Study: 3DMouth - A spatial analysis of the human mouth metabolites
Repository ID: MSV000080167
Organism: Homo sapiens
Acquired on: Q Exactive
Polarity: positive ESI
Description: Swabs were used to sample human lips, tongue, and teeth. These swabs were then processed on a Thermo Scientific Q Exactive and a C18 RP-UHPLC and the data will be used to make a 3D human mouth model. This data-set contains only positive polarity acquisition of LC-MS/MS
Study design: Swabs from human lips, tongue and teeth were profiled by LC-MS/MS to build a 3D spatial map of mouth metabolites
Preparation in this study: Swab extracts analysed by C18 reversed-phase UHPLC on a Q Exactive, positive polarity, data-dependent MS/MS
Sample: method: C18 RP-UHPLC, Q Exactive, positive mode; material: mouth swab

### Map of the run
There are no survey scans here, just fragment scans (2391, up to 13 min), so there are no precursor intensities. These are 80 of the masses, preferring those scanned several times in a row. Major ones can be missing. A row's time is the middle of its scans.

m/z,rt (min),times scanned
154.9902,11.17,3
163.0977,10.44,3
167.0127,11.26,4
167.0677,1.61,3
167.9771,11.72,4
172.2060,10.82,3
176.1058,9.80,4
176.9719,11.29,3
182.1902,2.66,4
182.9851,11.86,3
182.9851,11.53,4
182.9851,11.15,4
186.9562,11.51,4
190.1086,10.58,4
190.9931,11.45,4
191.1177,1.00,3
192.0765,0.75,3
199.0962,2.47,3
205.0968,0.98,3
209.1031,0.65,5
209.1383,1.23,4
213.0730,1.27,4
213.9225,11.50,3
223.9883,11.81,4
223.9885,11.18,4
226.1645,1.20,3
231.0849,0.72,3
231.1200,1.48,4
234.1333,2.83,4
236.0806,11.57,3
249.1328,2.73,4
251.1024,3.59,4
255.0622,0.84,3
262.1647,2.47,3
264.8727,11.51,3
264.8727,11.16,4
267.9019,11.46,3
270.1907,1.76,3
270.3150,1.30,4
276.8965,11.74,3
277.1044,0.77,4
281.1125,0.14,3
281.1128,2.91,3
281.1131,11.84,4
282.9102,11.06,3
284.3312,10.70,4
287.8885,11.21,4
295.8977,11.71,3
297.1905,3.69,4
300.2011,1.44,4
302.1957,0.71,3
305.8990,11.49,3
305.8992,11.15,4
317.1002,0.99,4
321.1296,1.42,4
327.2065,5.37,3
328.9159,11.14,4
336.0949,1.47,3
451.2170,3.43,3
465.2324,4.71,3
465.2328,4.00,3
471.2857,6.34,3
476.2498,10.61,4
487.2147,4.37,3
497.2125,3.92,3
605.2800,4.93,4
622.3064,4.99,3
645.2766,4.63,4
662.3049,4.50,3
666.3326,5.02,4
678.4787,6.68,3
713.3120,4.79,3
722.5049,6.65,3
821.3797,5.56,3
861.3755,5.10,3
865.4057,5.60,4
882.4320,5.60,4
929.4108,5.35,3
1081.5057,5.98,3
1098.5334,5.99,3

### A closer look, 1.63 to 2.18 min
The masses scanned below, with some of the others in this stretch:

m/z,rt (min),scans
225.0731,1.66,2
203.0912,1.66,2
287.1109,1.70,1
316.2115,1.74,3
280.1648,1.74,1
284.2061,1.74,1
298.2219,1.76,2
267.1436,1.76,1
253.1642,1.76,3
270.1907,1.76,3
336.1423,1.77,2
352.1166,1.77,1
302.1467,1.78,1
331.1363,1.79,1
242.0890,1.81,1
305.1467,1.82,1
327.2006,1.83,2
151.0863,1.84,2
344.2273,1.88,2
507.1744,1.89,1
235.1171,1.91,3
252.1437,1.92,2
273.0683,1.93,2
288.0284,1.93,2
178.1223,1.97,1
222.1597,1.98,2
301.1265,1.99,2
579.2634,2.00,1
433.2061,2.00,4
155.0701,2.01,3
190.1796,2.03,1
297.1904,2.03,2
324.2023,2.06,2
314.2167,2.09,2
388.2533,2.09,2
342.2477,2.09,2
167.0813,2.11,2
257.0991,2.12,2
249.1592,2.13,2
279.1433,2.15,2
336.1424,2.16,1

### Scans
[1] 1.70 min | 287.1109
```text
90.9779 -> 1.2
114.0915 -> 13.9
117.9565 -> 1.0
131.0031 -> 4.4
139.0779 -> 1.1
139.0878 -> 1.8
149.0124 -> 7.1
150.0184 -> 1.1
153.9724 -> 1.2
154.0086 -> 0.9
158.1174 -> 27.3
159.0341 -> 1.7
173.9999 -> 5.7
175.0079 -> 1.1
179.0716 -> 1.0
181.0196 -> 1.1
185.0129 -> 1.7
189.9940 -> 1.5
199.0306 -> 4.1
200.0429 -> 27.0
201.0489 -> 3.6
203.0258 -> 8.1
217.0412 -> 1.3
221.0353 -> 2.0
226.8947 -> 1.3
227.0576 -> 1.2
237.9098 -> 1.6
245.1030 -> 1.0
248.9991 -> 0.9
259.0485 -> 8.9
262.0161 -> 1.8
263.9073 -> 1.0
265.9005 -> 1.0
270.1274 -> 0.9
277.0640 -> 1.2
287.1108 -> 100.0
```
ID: Ion formula probably C12H16N4NaO3+. Another ion of the same compound would help confirm this.

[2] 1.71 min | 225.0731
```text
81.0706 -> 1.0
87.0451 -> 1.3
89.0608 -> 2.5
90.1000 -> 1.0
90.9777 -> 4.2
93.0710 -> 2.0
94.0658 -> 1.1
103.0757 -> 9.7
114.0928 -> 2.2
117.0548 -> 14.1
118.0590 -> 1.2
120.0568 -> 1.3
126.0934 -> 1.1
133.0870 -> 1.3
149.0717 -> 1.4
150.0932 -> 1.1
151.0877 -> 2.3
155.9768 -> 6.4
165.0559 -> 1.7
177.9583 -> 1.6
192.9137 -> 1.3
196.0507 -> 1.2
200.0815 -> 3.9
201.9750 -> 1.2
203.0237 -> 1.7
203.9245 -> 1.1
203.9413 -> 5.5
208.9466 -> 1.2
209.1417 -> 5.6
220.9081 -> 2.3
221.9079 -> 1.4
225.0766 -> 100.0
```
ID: The ion is C9H14NaO5+. Another ion of the same compound would help confirm this. (p = 0.98).
Fragment ions: 81.0706 C6H9+; 87.0451 C4H7O2+; 89.0608 C4H9O2+; 90.9777 C3NaO2+; 93.0710 C7H9+; 103.0757 C5H11O2+; 117.0548 C5H9O3+; 133.0870 C6H13O3+ loss of C3HNaO2; 165.0559 C9H9O3+; 225.0766 precursor

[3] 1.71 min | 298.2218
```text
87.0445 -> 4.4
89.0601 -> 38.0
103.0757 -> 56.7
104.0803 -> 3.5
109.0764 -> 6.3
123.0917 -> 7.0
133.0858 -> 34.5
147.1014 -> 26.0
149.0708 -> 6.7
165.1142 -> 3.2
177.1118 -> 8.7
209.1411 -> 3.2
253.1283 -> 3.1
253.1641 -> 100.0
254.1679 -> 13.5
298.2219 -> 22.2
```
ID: Ion formula probably C13H32NO6+. (p = 0.57).
Fragment ions: 87.0445 C4H7O2+; 89.0601 C4H9O2+; 103.0757 C5H11O2+; 133.0858 C6H13O3+; 147.1014 C7H15O3+; 253.1641 C11H25O6+ loss of C2H7N; 298.2219 precursor

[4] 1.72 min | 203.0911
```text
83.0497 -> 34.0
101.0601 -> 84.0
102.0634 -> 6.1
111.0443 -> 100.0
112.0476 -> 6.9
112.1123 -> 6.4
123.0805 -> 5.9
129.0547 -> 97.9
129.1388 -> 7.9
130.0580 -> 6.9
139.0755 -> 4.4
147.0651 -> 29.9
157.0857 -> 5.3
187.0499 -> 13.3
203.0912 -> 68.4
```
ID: Ion C9H15O5+, likely [M+H]+ of C9H14O5; structure open. (p = 0.72).
Chance of each structure: 9% 6-(2,3-dihydroxypropoxy)-6-oxohexanoic acid, O=C(O)CCCCC(=O)OCC(O)CO as [M+H-H2O]+; 3% 6-(oxiran-2-ylmethoxy)-6-oxohexanoic acid, O=C(O)CCCCC(=O)OCC1CO1 as [M+H]+; 3% O=C1CCCCC(=O)OCC(O)CO1 as [M+H]+ (in silico); 85% other
Fragment ions: 83.0497 C5H7O+; 101.0601 C5H9O2+; 111.0443 C6H7O2+ loss of C3H8O3; 123.0805 C8H11O+ loss of CH4O4; 129.0547 C6H9O3+ loss of C3H6O2; 139.0755 C8H11O2+ loss of CH2O2 + H2O; 147.0651 C6H11O4+ loss of C3H4O; 157.0857 C8H13O3+ loss of CH2O2; 203.0912 precursor

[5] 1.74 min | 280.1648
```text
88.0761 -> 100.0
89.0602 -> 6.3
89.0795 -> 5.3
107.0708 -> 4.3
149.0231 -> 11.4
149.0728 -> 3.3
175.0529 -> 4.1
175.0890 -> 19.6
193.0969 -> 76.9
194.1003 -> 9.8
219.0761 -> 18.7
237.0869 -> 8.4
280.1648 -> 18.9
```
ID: Ion formula probably C14H22N3O3+. (p = 0.52).
Fragment ions: 88.0761 C4H10NO+; 107.0708 C4H11O3+; 149.0231 C8H5O3+; 193.0969 C10H13N2O2+ loss of C4H9NO; 280.1648 precursor

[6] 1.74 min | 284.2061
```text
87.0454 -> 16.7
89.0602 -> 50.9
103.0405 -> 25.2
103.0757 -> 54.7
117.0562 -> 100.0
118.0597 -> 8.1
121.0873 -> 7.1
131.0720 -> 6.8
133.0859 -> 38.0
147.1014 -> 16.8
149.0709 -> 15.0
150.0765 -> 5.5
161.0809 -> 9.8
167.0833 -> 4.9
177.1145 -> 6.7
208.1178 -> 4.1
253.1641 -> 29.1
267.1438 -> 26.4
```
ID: Ion formula probably C12H30NO6+. The call may need more than this one scan. (p = 0.60).
Fragment ions: 87.0454 C4H7O2+; 89.0602 C4H9O2+; 103.0405 C4H7O3+; 103.0757 C5H11O2+; 117.0562 C5H9O3+; 121.0873 C5H13O3+; 131.0720 C6H11O3+; 133.0859 C6H13O3+; 147.1014 C7H15O3+; 253.1641 C11H25O6+ loss of CH5N

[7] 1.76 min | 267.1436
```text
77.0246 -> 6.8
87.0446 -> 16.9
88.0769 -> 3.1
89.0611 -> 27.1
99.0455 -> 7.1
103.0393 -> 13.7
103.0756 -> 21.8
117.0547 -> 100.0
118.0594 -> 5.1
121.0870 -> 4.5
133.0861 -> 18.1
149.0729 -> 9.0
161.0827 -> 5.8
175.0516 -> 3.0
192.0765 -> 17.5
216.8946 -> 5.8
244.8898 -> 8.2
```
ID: Ion C11H23O7+, likely [M+H]+ of C11H22O7; structure open. A better scan would help confirm this. (p = 0.80).
Fragment ions: 77.0246 C2H5O3+; 87.0446 C4H7O2+; 89.0611 C4H9O2+; 99.0455 C5H7O2+; 103.0393 C4H7O3+; 103.0756 C5H11O2+; 117.0547 C5H9O3+; 121.0870 C5H13O3+; 133.0861 C6H13O3+; 161.0827 C7H13O4+

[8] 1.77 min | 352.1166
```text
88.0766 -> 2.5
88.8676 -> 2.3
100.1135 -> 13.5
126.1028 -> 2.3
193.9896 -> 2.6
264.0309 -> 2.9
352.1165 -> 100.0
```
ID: Small ions: 100.1135 C6H14N+, 88.0766 C4H10NO+.

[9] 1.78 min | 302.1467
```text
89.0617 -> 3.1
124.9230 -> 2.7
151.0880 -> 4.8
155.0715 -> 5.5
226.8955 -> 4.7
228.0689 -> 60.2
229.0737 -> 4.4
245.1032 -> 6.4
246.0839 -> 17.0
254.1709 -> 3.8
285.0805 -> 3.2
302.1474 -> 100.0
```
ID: Neutral losses: C4H8 to 246.0839. Small ions: 89.0617 C4H9O2+.

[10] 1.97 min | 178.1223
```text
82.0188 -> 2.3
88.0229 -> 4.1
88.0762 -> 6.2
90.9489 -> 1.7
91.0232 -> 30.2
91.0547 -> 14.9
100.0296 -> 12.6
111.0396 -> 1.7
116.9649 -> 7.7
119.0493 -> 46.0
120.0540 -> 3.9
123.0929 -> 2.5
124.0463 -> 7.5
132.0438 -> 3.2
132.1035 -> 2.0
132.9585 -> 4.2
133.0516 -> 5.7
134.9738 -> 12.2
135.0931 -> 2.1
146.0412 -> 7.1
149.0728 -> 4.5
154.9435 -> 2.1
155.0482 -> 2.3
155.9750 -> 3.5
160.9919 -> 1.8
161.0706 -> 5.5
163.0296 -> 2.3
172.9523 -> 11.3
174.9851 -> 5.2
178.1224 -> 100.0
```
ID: The ion is C11H16NO+. A better scan would help confirm this.

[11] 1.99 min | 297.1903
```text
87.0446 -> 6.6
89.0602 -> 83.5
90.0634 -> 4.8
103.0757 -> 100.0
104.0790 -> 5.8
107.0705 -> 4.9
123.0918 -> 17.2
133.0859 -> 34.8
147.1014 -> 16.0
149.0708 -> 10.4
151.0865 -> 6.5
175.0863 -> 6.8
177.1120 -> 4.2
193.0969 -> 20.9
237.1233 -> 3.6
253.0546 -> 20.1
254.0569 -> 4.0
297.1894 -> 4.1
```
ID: Tentatively hexaethylene glycol monomethyl ether, COCCOCCOCCOCCOCCOCCO or a related isomer (C13H28O7, [M+H]+). (p = 0.52). Class: Organooxygen compounds.
Chance of each structure for C13H28O7 [M+H]+: 44% hexaethylene glycol monomethyl ether, COCCOCCOCCOCCOCCOCCO; 56% other
Fragment ions: 87.0446 C4H7O2+; 89.0602 C4H9O2+; 103.0757 C5H11O2+; 107.0705 C4H11O3+; 133.0859 C6H13O3+; 147.1014 C7H15O3+; 177.1120 C8H17O4+; 297.1894 precursor

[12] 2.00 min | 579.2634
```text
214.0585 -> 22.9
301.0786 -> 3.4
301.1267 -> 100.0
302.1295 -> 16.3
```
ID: Ion formula probably C24H44NaO14+. Another ion of the same compound would help confirm this. (p = 0.74)

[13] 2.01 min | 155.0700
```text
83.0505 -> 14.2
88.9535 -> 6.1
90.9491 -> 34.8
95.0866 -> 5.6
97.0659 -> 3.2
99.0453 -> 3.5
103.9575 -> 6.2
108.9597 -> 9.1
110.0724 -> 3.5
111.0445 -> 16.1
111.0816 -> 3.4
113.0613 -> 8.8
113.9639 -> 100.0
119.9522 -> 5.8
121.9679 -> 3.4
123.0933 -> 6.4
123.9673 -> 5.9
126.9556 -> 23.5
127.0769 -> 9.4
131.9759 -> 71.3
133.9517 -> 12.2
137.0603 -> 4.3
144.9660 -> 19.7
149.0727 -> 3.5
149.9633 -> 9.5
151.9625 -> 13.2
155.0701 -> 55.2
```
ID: Ion formula probably C8H11O3+. A better scan would help confirm this. Much of the strong signal is not assigned to this ion.

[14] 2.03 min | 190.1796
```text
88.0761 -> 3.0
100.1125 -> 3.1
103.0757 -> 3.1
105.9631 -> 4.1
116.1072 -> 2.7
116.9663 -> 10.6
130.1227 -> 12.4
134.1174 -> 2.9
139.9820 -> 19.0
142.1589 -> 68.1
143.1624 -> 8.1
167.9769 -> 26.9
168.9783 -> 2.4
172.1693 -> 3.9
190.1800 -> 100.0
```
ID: Ion C10H24NO2+, likely [M+H]+ of C10H23NO2; structure open. (p = 0.75).
Fragment ions: 88.0761 C4H10NO+; 100.1125 C6H14N+ loss of C4H10O2; 103.0757 C5H11O2+ loss of C5H13N; 130.1227 C7H16NO+ loss of C3H8O; 134.1174 C6H16NO2+ loss of C4H8; 142.1589 C9H20N+ loss of CH4O2; 172.1693 C10H22NO+ loss of H2O; 190.1800 precursor

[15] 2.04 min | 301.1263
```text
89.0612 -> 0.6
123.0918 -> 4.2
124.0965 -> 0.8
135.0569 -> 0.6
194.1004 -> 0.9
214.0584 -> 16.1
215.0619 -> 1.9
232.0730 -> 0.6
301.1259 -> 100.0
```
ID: Ion C13H18N4NaO3+, likely [M+Na]+ of C13H18N4O3; structure open. Another ion of the same compound would help confirm this. (p = 0.79).
Fragment ions: 123.0918 C7H11N2+; 135.0569 C7H7N2O+; 214.0584 C9H9N3NaO2+ loss of C4H9NO; 301.1259 precursor

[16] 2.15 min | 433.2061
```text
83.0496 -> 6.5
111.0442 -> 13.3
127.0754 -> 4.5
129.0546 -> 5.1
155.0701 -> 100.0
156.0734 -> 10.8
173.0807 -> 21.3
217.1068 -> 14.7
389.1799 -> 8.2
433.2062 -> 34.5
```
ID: [M+H]+ of C20H32O10; best candidate, uncertain: 1,4,7,14,17,20-hexaoxacyclohexacosane-8,13,21,26-tetrone, O=C1CCCCC(=O)OCCOCCOC(=O)CCCCC(=O)OCCOCCO1. (p = 0.67). Class: Carboxylic acids and derivatives.
Chance of each structure for C20H32O10 [M+H]+: 67% 1,4,7,14,17,20-hexaoxacyclohexacosane-8,13,21,26-tetrone, O=C1CCCCC(=O)OCCOCCOC(=O)CCCCC(=O)OCCOCCO1; 33% other
Fragment ions: 83.0496 C5H7O+; 111.0442 C6H7O2+; 127.0754 C7H11O2+; 129.0546 C6H9O3+; 217.1068 C10H17O5+; 389.1799 C18H29O9+ loss of C2H4O; 433.2062 precursor

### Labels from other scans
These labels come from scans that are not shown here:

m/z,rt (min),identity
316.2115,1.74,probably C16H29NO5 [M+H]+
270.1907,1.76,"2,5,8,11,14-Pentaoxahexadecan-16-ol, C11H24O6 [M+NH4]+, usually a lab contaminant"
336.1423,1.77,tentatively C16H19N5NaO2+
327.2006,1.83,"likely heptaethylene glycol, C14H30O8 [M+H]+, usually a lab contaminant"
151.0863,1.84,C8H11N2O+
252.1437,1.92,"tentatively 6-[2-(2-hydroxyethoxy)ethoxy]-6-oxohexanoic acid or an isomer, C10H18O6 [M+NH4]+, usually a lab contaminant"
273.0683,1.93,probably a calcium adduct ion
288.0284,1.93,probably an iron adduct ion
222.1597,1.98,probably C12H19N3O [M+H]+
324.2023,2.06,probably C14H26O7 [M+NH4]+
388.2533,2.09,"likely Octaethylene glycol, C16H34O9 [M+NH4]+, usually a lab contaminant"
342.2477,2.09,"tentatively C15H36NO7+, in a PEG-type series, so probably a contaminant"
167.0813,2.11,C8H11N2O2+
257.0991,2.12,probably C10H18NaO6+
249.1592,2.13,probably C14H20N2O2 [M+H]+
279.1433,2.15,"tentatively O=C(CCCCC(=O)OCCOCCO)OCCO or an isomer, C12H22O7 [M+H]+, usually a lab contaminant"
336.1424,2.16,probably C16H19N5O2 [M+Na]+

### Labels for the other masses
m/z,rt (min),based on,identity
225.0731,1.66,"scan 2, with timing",probably [M+Na]+ of the molecule that gives 203.0912 (C9H14O5)
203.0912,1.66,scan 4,probably C9H14O5 [M+H]+
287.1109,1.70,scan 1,tentatively C12H16N4NaO3+
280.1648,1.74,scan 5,tentatively C14H22N3O3+
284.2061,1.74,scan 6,tentatively C12H30NO6+
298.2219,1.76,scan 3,"tentatively C13H32NO6+, in a PEG-type series, so probably a contaminant"
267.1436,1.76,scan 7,probably C11H22O7 [M+H]+
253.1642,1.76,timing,"probably [M+H]+ of the molecule that gives 270.1907 (2,5,8,11,14-Pentaoxahexadecan-16-ol), usually a lab contaminant"
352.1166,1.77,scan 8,unassigned
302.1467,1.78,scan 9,unassigned
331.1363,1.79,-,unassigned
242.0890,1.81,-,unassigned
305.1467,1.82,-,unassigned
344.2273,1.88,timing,"probably [M+NH4]+ of the molecule that gives 327.2006 (likely heptaethylene glycol), usually a lab contaminant"
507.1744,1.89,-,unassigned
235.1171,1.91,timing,"probably [M+H]+ of the molecule that gives 252.1437 (C10H18O6), usually a lab contaminant"
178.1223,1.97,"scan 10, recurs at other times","probably C11H16NO+ (perhaps background, or a peak's tail)"
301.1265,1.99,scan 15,probably C13H18N4O3 [M+Na]+
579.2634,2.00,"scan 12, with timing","tentatively C24H44NaO14+, though it may just be [2M+Na]+ of the molecule that gives 301.1265 (C13H18N4O3)"
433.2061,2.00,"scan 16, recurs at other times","tentatively 1,4,7,14,17,20-hexaoxacyclohexacosane-8,13,21,26-tetrone, C20H32O10 [M+H]+, usually a lab contaminant (perhaps background, or a peak's tail)"
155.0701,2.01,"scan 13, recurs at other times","tentatively C8H11O3+ (the spectrum may be mixed) (perhaps background, or a peak's tail)"
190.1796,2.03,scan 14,probably C10H23NO2 [M+H]+
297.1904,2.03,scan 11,"tentatively hexaethylene glycol monomethyl ether or an isomer, C13H28O7 [M+H]+, usually a lab contaminant"
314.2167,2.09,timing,"probably [M+NH4]+ of the molecule that gives 297.1904 (tentatively hexaethylene glycol monomethyl ether or an isomer), usually a lab contaminant"

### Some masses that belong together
- At 1.66 min, 2 masses probably come from one molecule, C9H14O5: 203.0912 [M+H]+ and 225.0731 [M+Na]+.
- At 1.76 min, 2 masses probably come from one molecule, 2,5,8,11,14-Pentaoxahexadecan-16-ol (C11H24O6), usually a lab contaminant: 270.1907 [M+NH4]+ and 253.1642 [M+H]+.
- At 1.83 min, 2 masses probably come from one molecule, likely heptaethylene glycol (C14H30O8), usually a lab contaminant: 327.2006 [M+H]+ and 344.2273 [M+NH4]+.
- At 1.92 min, 2 masses probably come from one molecule, tentatively 6-[2-(2-hydroxyethoxy)ethoxy]-6-oxohexanoic acid or an isomer (C10H18O6), usually a lab contaminant: 252.1437 [M+NH4]+ and 235.1171 [M+H]+.
- At 2.03 min, 2 masses probably come from one molecule, tentatively hexaethylene glycol monomethyl ether or an isomer (C13H28O7), usually a lab contaminant: 297.1904 [M+H]+ and 314.2167 [M+NH4]+.